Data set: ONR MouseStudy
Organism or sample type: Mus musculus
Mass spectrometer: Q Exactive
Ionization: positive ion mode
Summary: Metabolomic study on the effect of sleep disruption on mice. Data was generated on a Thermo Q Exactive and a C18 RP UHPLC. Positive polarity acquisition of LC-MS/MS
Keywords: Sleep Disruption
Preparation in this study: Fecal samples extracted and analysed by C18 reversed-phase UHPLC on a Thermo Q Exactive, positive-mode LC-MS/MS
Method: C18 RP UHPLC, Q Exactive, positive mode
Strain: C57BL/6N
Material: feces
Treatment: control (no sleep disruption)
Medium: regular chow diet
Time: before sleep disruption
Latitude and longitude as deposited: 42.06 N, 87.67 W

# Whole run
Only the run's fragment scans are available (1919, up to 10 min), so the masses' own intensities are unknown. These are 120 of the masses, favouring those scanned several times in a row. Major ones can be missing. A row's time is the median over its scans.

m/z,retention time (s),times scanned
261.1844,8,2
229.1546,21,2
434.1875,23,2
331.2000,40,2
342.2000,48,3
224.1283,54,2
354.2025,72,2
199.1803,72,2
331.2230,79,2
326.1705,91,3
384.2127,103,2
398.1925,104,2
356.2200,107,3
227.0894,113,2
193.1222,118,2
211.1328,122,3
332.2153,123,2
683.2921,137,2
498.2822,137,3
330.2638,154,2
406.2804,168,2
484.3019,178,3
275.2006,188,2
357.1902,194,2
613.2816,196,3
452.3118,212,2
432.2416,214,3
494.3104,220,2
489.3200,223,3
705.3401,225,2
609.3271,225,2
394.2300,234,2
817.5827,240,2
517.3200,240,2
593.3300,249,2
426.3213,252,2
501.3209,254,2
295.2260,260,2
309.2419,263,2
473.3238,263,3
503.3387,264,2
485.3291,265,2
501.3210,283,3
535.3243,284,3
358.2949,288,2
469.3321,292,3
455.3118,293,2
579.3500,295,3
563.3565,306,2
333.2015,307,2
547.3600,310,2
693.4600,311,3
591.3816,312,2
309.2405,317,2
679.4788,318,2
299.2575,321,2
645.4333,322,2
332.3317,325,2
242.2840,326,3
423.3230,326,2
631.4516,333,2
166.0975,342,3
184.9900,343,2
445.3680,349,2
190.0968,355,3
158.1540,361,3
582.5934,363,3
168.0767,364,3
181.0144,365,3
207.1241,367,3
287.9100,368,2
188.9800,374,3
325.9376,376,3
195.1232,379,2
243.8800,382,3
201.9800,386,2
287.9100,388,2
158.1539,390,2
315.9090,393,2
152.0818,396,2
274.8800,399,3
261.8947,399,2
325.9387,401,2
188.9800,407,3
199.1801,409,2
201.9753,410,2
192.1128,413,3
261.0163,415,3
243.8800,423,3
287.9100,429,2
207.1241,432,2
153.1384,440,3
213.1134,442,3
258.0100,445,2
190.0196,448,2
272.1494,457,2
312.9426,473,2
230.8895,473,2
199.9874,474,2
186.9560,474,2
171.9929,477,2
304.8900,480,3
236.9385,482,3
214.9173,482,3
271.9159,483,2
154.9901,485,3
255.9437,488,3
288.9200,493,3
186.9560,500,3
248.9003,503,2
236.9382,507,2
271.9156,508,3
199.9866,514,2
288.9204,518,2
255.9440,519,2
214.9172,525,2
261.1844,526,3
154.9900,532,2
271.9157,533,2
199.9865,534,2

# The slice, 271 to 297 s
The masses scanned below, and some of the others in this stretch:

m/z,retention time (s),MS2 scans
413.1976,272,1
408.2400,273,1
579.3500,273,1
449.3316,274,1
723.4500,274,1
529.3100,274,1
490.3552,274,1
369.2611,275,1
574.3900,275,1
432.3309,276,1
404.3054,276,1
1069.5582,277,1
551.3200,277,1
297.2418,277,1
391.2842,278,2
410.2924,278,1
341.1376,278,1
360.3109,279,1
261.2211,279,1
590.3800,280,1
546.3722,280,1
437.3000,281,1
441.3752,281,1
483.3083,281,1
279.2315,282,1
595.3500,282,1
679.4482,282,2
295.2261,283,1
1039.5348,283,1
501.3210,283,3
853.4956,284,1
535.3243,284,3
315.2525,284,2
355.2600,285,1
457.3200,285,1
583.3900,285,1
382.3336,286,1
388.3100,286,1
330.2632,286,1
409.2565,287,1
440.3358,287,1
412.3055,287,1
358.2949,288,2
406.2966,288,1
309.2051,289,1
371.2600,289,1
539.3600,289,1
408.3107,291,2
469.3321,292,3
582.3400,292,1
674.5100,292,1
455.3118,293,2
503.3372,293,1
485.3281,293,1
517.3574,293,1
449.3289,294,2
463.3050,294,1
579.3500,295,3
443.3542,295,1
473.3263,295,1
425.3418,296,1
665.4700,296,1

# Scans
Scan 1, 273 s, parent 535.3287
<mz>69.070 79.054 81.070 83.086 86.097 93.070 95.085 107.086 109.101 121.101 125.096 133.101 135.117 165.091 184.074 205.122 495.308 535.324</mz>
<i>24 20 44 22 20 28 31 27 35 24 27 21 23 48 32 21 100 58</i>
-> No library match. No formula scored well. Small ions: 135.117 C10H15+, 109.101 C8H13+, 107.086 C8H11+, 95.085 C7H11+, 93.070 C7H9+, 86.097 C5H12N+, 83.086 C6H11+, 81.070 C6H9+, 79.054 C6H7+, 69.070 C5H9+.

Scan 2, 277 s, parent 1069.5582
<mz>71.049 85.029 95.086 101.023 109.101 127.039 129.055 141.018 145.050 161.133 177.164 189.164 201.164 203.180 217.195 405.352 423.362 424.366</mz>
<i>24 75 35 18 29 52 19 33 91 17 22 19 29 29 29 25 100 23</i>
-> Likely Soyasaponin bg, CC1=C(O)C(=O)CC(OC2CC(C)(C)CC3C4=CCC5C6(C)CCC(OC7OC(C(=O)O)C(O)C(O)C7OC7OC(CO)C(O)C(O)C7OC7OC(C)C(O)C(O)C7O)C(C)(CO)C6CCC5(C)C4(C)CCC23C)O1 or a close isomer (C54H84O21, [M+H]+).
Peak formulas, by exact mass:
- 423.362: C30H47O+
- 405.352: C30H45+
- 217.195: C16H25+
- 203.180: C15H23+
- 201.164: C15H21+
- 189.164: C14H21+
- 177.164: C13H21+
- 161.133: C12H17+
- 145.050: C6H9O4+
- 141.018: C6H5O4+
- 129.055: C6H9O3+
- 127.039: C6H7O3+
- 109.101: C8H13+
- 101.023: C4H5O3+
- 95.086: C7H11+
- 85.029: C4H5O2+
- 71.049: C4H7O+
Ranked candidates:
- Soyasaponin bg, CC1=C(O)C(=O)CC(OC2CC(C)(C)CC3C4=CCC5C6(C)CCC(OC7OC(C(=O)O)C(O)C(O)C7OC7OC(CO)C(O)C(O)C7OC7OC(C)C(O)C(O)C7O)C(C)(CO)C6CCC5(C)C4(C)CCC23C)O1 as [M+H]+ 21%
- Primulic acid, CC1OC(OC2C(OC3CCC4(C)C(CCC5(C)C4CC=C4C6CC(C)(C)CCC6(CO)C(O)CC45C)C3(C)C)OC(C(=O)O)C(OC3OC(COC4OC(CO)C(O)C(O)C4O)C(O)C(O)C3O)C2O)C(O)C(O)C1O as [M+H-2H2O]+ 3%
- something else 76%

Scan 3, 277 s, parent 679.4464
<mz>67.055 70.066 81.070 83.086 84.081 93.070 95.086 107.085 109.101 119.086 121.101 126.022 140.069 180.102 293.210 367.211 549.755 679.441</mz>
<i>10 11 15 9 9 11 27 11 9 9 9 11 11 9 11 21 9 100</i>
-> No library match. No formula scored well. Small ions: 119.086 C9H11+, 109.101 C8H13+, 107.085 C8H11+, 95.086 C7H11+, 93.070 C7H9+, 84.081 C5H10N+, 83.086 C6H11+, 81.070 C6H9+, 70.066 C4H8N+, 67.055 C5H7+. Often a marker: 84.081 (lysine or pipecolate immonium), 70.066 (proline immonium); isomers are possible.

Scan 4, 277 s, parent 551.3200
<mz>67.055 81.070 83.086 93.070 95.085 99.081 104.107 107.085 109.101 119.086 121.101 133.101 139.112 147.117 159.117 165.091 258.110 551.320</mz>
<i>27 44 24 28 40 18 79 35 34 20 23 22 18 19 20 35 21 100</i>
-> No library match. No formula scored well. Small ions: 159.117 C12H15+, 147.117 C11H15+, 119.086 C9H11+, 109.101 C8H13+, 107.085 C8H11+, 104.107 C5H14NO+, 95.085 C7H11+, 93.070 C7H9+, 83.086 C6H11+, 81.070 C6H9+, 67.055 C5H7+. Often a marker: 104.107 (choline); isomers are possible.

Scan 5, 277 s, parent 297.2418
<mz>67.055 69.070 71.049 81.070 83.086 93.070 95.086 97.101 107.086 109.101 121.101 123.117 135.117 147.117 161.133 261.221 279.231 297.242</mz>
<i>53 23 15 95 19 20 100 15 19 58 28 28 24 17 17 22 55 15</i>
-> Composition C18H33O3+; not identified further.
Peak formulas, by exact mass:
- 297.242: precursor
- 279.231: C18H31O2+ (loss of H2O)
- 261.221: C18H29O+ (loss of 2 H2O)
- 161.133: C12H17+
- 147.117: C11H15+
- 135.117: C10H15+
- 123.117: C9H15+
- 109.101: C8H13+
- 107.086: C8H11+
- 97.101: C7H13+
- 95.086: C7H11+
- 93.070: C7H9+
- 83.086: C6H11+
- 81.070: C6H9+
- 71.049: C4H7O+
- 69.070: C5H9+
- 67.055: C5H7+

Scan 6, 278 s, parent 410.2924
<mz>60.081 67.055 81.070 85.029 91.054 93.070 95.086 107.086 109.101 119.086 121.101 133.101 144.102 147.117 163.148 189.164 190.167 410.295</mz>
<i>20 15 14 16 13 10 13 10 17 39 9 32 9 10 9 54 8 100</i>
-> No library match. Tentative formulas, best first: C23H40NO5+ 0.32. Small ions: 163.148 C12H19+, 147.117 C11H15+, 119.086 C9H11+, 109.101 C8H13+, 107.086 C8H11+, 95.086 C7H11+, 93.070 C7H9+, 91.054 C7H7+, 85.029 C4H5O2+, 81.070 C6H9+, 67.055 C5H7+, 60.081 C3H10N+. Often a marker: 91.054 (benzyl or tropylium), 85.029 (the acylcarnitine marker); isomers are possible.

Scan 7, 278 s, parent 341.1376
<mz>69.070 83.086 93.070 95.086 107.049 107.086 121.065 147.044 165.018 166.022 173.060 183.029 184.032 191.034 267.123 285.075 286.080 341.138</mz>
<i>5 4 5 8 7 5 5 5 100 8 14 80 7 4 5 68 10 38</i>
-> Likely 6-Prenylnaringenin, CC(C)=CCc1c(O)cc2c(c1O)C(=O)CC(c1ccc(O)cc1)O2 or a close isomer (C20H20O5, [M+H]+). Class: Flavonoids.
Peak formulas, by exact mass:
- 341.138: precursor
- 285.075: C16H13O5+ (loss of C4H8)
- 191.034: C10H7O4+
- 183.029: C8H7O5+
- 173.060: C11H9O2+
- 165.018: C8H5O4+
- 147.044: C9H7O2+
- 121.065: C8H9O+
- 107.086: C8H11+
- 107.049: C7H7O+
- 95.086: C7H11+
- 93.070: C7H9+
- 83.086: C6H11+
- 69.070: C5H9+

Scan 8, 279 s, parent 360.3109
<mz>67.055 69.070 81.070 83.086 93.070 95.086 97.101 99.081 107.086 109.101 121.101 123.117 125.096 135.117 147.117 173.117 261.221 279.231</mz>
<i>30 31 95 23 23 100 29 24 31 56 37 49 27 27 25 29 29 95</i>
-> Likely formula C20H38O4 ([M+NH4]+, ion C20H42NO4+).
Peak formulas, by exact mass:
- 279.231: C18H31O2+
- 261.221: C18H29O+
- 173.117: C9H17O3+
- 147.117: C11H15+
- 135.117: C10H15+
- 125.096: C8H13O+
- 123.117: C9H15+
- 109.101: C8H13+
- 107.086: C8H11+
- 99.081: C6H11O+
- 97.101: C7H13+
- 95.086: C7H11+
- 93.070: C7H9+
- 83.086: C6H11+
- 81.070: C6H9+
- 69.070: C5H9+
- 67.055: C5H7+

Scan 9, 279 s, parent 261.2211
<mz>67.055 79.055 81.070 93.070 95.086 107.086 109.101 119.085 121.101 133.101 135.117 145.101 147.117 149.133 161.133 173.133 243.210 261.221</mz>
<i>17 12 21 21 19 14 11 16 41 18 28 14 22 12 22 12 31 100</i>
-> Composition C18H29O+; not identified further. Class: Fatty Acyls.
Peak formulas, by exact mass:
- 261.221: precursor
- 243.210: C18H27+ (loss of H2O)
- 173.133: C13H17+ (loss of C5H12O)
- 161.133: C12H17+
- 149.133: C11H17+
- 147.117: C11H15+
- 145.101: C11H13+
- 135.117: C10H15+
- 119.085: C9H11+
- 109.101: C8H13+
- 107.086: C8H11+
- 95.086: C7H11+
- 93.070: C7H9+
- 81.070: C6H9+
- 79.055: C6H7+
- 67.055: C5H7+

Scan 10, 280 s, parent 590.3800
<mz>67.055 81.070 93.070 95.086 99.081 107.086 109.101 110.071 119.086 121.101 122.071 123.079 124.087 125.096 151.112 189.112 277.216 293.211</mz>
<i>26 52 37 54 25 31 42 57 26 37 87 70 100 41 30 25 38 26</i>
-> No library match. Tentative formulas, best first: C32H52N3O7+ 0.10. Small ions: 119.086 C9H11+, 109.101 C8H13+, 107.086 C8H11+, 95.086 C7H11+, 93.070 C7H9+, 81.070 C6H9+, 67.055 C5H7+.

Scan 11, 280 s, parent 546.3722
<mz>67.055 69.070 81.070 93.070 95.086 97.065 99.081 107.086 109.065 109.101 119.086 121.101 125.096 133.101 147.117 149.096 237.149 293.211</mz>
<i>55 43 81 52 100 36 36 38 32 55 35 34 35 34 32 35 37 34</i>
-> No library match. No formula scored well. Small ions: 147.117 C11H15+, 119.086 C9H11+, 109.101 C8H13+, 107.086 C8H11+, 95.086 C7H11+, 93.070 C7H9+, 81.070 C6H9+, 69.070 C5H9+, 67.055 C5H7+.

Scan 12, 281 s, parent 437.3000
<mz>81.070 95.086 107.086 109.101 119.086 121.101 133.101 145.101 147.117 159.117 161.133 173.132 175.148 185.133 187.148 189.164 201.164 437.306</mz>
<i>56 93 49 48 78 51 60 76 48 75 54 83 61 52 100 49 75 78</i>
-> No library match. Tentative formulas, best first: C24H41N2O5+ 0.71. The first would be C24H40N2O5 as [M+H]+. Under C24H41N2O5+: fragment formulas: 201.164 C15H21+, 189.164 C14H21+, 187.148 C14H19+, 185.133 C14H17+, 175.148 C13H19+, 173.132 C13H17+, 161.133 C12H17+, 159.117 C12H15+, 147.117 C11H15+, 145.101 C11H13+, 119.086 C9H11+, 109.101 C8H13+, 107.086 C8H11+, 95.086 C7H11+, 81.070 C6H9+.

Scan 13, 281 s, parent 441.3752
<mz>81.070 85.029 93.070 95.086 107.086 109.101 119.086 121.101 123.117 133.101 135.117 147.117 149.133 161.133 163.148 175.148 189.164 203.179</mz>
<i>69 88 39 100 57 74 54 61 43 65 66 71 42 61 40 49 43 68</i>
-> Composition C30H49O2+; not identified further. Class: Prenol lipids. A better scan would help confirm this.
Peak formulas, by exact mass:
- 203.179: C15H23+
- 189.164: C14H21+
- 175.148: C13H19+
- 163.148: C12H19+
- 161.133: C12H17+
- 149.133: C11H17+
- 147.117: C11H15+
- 135.117: C10H15+
- 123.117: C9H15+
- 119.086: C9H11+
- 109.101: C8H13+
- 107.086: C8H11+
- 95.086: C7H11+
- 93.070: C7H9+
- 85.029: C4H5O2+
- 81.070: C6H9+

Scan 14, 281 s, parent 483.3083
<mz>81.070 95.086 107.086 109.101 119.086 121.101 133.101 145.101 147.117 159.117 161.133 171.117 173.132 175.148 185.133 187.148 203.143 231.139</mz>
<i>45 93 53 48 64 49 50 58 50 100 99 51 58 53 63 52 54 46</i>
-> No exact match. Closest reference: Arjungenin, CC1(C)CCC2(C(=O)O)CCC3(C)C(=CCC4C5(C)CC(O)C(O)C(C)(CO)C5CCC43C)C2C1O ([M+H-H2O]+ 487.3418), shifted by -4.0313 (-H4). Ion formula C30H43O5+. Treat the relationship as a lead only.
Peak formulas, by exact mass:
- 231.139: C15H19O2+
- 187.148: C14H19+
- 185.133: C14H17+
- 175.148: C13H19+
- 173.132: C13H17+
- 171.117: C13H15+
- 161.133: C12H17+
- 159.117: C12H15+
- 147.117: C11H15+
- 145.101: C11H13+
- 119.086: C9H11+
- 109.101: C8H13+
- 95.086: C7H11+

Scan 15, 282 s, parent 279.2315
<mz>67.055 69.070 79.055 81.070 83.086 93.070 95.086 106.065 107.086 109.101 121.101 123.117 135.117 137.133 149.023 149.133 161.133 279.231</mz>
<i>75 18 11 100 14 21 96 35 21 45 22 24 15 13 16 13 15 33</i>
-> Composition C18H31O2+; not identified further. Class: Fatty Acyls.
Peak formulas, by exact mass:
- 279.231: precursor
- 161.133: C12H17+
- 149.133: C11H17+
- 137.133: C10H17+
- 135.117: C10H15+
- 123.117: C9H15+
- 109.101: C8H13+
- 107.086: C8H11+
- 95.086: C7H11+
- 93.070: C7H9+
- 83.086: C6H11+
- 81.070: C6H9+
- 79.055: C6H7+
- 69.070: C5H9+
- 67.055: C5H7+

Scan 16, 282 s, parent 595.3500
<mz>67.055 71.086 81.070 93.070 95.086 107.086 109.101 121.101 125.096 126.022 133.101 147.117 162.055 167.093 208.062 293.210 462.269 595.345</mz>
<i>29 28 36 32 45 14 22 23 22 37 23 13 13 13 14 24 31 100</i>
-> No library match. No formula scored well. Small ions: 147.117 C11H15+, 109.101 C8H13+, 107.086 C8H11+, 95.086 C7H11+, 93.070 C7H9+, 81.070 C6H9+, 71.086 C5H11+, 67.055 C5H7+.

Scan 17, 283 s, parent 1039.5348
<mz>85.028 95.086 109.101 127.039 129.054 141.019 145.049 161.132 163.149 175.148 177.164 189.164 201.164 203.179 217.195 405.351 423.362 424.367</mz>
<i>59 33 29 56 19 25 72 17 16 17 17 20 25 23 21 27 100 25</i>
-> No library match. No formula scored well. Small ions: 163.149 C12H19+, 161.132 C12H17+, 109.101 C8H13+, 95.086 C7H11+, 85.028 C4H5O2+.

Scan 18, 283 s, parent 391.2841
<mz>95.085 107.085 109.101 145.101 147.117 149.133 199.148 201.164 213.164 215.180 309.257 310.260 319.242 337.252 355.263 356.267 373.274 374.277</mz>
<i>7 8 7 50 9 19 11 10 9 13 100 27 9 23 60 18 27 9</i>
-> [M+H]+, C24H38O4, CC(CCC(=O)O)C1CCC2C3CCC4CC(O)CCC4(C)C3CC(=O)C12C, 12-Ketolithocholic acid [level 2]. Compound class: Lipids and lipid-like molecules > Steroids and steroid derivatives.
Peak formulas, by exact mass:
- 373.274: C24H37O3+ (loss of H2O)
- 355.263: C24H35O2+ (loss of 2 H2O)
- 337.252: C24H33O+ (loss of 3 H2O)
- 319.242: C24H31+
- 309.257: C23H33+
- 215.180: C16H23+
- 213.164: C16H21+
- 201.164: C15H21+
- 199.148: C15H19+
- 149.133: C11H17+
- 147.117: C11H15+
- 145.101: C11H13+
- 109.101: C8H13+
- 107.085: C8H11+
- 95.085: C7H11+

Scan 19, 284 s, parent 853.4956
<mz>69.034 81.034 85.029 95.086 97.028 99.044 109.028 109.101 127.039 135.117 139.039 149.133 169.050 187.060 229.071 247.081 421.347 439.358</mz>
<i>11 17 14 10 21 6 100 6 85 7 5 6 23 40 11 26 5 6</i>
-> Likely formula C45H72O15 ([M+H]+, ion C45H73O15+).
Peak formulas, by exact mass:
- 439.358: C30H47O2+
- 421.347: C30H45O+
- 247.081: C10H15O7+
- 229.071: C10H13O6+
- 187.060: C8H11O5+
- 169.050: C8H9O4+
- 149.133: C11H17+
- 139.039: C7H7O3+
- 135.117: C10H15+
- 127.039: C6H7O3+
- 109.101: C8H13+
- 109.028: C6H5O2+
- 99.044: C5H7O2+
- 97.028: C5H5O2+
- 95.086: C7H11+
- 85.029: C4H5O2+
- 81.034: C5H5O+
- 69.034: C4H5O+

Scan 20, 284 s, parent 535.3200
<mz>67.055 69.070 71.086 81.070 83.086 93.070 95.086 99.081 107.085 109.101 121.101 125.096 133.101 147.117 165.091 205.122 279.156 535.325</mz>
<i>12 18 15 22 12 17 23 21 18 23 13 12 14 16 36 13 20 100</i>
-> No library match. No formula scored well. Small ions: 147.117 C11H15+, 109.101 C8H13+, 107.085 C8H11+, 95.086 C7H11+, 93.070 C7H9+, 83.086 C6H11+, 81.070 C6H9+, 71.086 C5H11+, 69.070 C5H9+, 67.055 C5H7+.

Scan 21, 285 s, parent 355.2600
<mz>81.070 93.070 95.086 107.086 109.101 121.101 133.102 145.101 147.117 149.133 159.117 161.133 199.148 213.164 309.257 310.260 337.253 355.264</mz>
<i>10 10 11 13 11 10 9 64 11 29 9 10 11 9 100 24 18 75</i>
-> Composition C24H35O2+; not identified further. Class: Steroids and steroid derivatives. May be an in-source fragment.
Peak formulas, by exact mass:
- 355.264: precursor
- 337.253: C24H33O+ (loss of H2O)
- 309.257: C23H33+ (loss of CH2O2)
- 213.164: C16H21+
- 199.148: C15H19+
- 161.133: C12H17+
- 159.117: C12H15+
- 149.133: C11H17+
- 147.117: C11H15+
- 145.101: C11H13+
- 109.101: C8H13+
- 107.086: C8H11+
- 95.086: C7H11+
- 93.070: C7H9+
- 81.070: C6H9+

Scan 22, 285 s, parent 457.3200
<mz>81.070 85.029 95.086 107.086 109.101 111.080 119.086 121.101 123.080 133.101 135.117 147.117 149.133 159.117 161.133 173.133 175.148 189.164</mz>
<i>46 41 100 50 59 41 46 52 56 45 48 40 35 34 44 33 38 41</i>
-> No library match. Tentative formulas, best first: C31H41N2O+ 0.47. Small ions: 173.133 C13H17+, 161.133 C12H17+, 159.117 C12H15+, 149.133 C11H17+, 147.117 C11H15+, 135.117 C10H15+, 119.086 C9H11+, 109.101 C8H13+, 107.086 C8H11+, 95.086 C7H11+, 85.029 C4H5O2+, 81.070 C6H9+.

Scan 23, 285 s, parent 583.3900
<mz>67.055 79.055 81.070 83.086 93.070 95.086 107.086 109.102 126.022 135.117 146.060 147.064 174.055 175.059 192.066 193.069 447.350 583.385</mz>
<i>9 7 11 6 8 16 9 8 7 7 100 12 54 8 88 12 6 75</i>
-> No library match. No formula scored well. Small ions: 135.117 C10H15+, 109.102 C8H13+, 107.086 C8H11+, 95.086 C7H11+, 93.070 C7H9+, 83.086 C6H11+, 81.070 C6H9+, 79.055 C6H7+, 67.055 C5H7+.

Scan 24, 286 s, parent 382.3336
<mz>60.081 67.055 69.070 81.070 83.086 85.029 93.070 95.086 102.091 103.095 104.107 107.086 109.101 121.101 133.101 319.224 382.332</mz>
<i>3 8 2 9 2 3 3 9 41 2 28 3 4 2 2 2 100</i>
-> Composition C23H44NO3+; not identified further. Class: Fatty Acyls.
Peak formulas, by exact mass:
- 382.332: precursor
- 109.101: C8H13+
- 107.086: C8H11+
- 104.107: C5H14NO+
- 102.091: C5H12NO+
- 95.086: C7H11+
- 93.070: C7H9+
- 85.029: C4H5O2+
- 83.086: C6H11+
- 81.070: C6H9+
- 69.070: C5H9+
- 67.055: C5H7+
- 60.081: C3H10N+

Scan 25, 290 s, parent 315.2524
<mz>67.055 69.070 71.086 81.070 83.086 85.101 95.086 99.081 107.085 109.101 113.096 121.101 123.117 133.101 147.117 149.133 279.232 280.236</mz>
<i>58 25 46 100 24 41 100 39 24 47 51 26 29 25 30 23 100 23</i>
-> Likely formula C18H34O4 ([M+H]+, ion C18H35O4+). Class: Fatty Acyls.
Peak formulas, by exact mass:
- 279.232: C18H31O2+ (loss of 2 H2O)
- 149.133: C11H17+
- 147.117: C11H15+
- 123.117: C9H15+
- 113.096: C7H13O+
- 109.101: C8H13+
- 107.085: C8H11+
- 99.081: C6H11O+
- 95.086: C7H11+
- 85.101: C6H13+
- 83.086: C6H11+
- 81.070: C6H9+
- 71.086: C5H11+
- 69.070: C5H9+
- 67.055: C5H7+

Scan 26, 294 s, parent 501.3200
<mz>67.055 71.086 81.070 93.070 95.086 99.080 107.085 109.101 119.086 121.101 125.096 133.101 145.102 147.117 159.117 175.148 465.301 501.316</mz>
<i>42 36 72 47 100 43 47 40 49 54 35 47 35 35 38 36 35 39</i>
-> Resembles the [M+H]+ spectrum of a known compound (CC1(C(=O)O)CCC2(C)CCC3(C)C(=C2C1)CC(=O)C1C2(C)CCC(=O)C(C)(C)C2CCC13C, m/z 469.3312); the precursor differs by +O2. Likely C30H44O6, observed as [M+H]+. Treat the relationship as a lead only.
Peak formulas, by exact mass:
- 501.316: precursor
- 175.148: C13H19+
- 159.117: C12H15+
- 147.117: C11H15+
- 145.102: C11H13+
- 119.086: C9H11+
- 109.101: C8H13+
- 107.085: C8H11+
- 95.086: C7H11+
- 93.070: C7H9+
- 81.070: C6H9+
- 67.055: C5H7+

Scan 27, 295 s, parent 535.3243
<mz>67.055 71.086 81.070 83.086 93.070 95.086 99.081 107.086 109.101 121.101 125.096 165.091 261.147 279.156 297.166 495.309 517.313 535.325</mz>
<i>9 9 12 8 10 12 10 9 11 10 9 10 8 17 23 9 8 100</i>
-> Tentative composition C28H48NaO8+.
Peak formulas, by exact mass:
- 535.325: precursor
- 517.313: C28H46NaO7+ (loss of H2O)
- 297.166: C14H26NaO5+
- 279.156: C14H24NaO4+
- 261.147: C14H22NaO3+
- 165.091: C10H13O2+
- 125.096: C8H13O+
- 109.101: C8H13+
- 107.086: C8H11+
- 99.081: C6H11O+
- 95.086: C7H11+
- 93.070: C7H9+
- 83.086: C6H11+
- 81.070: C6H9+
- 71.086: C5H11+
- 67.055: C5H7+

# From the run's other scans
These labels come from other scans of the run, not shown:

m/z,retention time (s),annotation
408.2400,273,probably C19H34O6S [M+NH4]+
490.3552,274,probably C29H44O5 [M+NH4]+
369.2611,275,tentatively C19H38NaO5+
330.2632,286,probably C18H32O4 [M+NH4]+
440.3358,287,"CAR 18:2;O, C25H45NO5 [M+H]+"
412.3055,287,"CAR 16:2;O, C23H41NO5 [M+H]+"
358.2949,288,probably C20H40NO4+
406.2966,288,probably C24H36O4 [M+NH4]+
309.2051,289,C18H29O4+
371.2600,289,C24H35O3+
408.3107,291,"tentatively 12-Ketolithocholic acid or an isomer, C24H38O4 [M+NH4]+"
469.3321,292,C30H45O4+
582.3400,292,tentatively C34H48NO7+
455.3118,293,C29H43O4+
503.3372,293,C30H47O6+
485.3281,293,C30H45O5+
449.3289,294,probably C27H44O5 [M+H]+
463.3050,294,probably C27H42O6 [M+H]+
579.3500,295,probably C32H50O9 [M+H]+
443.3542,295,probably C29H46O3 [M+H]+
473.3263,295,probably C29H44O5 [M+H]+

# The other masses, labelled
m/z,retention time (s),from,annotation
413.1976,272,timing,probably [M+Na]+ of the molecule that gives 408.2400 (C19H34O6S)
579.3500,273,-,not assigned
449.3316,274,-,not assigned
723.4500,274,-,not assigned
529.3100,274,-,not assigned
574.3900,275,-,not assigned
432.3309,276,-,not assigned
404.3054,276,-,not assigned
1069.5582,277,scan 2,"likely Soyasaponin bg or an isomer, C54H84O21 [M+H]+"
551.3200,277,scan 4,not assigned
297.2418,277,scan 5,C18H33O3+
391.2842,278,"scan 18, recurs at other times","putatively 12-Ketolithocholic acid, C24H38O4 [M+H]+ (perhaps background, or a peak's tail)"
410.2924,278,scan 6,not assigned
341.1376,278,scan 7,"likely 6-Prenylnaringenin or an isomer, C20H20O5 [M+H]+"
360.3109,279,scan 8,probably C20H38O4 [M+NH4]+
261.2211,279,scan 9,C18H29O+
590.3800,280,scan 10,not assigned
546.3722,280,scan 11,not assigned
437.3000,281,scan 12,not assigned
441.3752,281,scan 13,probably C30H49O2+
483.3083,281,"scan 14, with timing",probably [M+H-H2O]+ of the molecule that gives 501.3210 (C30H44O6)
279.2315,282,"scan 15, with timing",probably [M+H-2H2O]+ of the molecule that gives 315.2525 (C18H34O4)
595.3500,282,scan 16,not assigned
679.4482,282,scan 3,not assigned
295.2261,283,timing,probably [M+H-H2O]+ of the molecule that gives 330.2632 (C18H32O4)
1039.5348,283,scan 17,not assigned
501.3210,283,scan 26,probably C30H44O6 [M+H]+
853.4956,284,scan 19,probably C45H72O15 [M+H]+
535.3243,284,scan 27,tentatively C28H48NaO8+
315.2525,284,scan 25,probably C18H34O4 [M+H]+
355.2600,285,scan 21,C24H35O2+
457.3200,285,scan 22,not assigned
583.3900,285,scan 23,not assigned
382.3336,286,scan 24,C23H44NO3+
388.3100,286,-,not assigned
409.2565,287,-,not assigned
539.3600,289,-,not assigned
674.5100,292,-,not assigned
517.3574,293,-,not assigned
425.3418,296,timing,probably [M+H-H2O]+ of the molecule that gives 443.3542 (C29H46O3)
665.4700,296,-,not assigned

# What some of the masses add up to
- At 273 s, 2 masses probably come from one molecule, C19H34O6S: 408.2400 [M+NH4]+ and 413.1976 [M+Na]+.
- At 283 s, 2 masses probably come from one molecule, C30H44O6: 501.3210 [M+H]+ and 483.3083 [M+H-H2O]+.
- At 284 s, 2 masses probably come from one molecule, C18H34O4: 315.2525 [M+H]+ and 279.2315 [M+H-2H2O]+.
- At 286 s, 2 masses probably come from one molecule, C18H32O4: 330.2632 [M+NH4]+ and 295.2261 [M+H-H2O]+.
- At 295 s, 2 masses probably come from one molecule, C29H46O3: 443.3542 [M+H]+ and 425.3418 [M+H-H2O]+.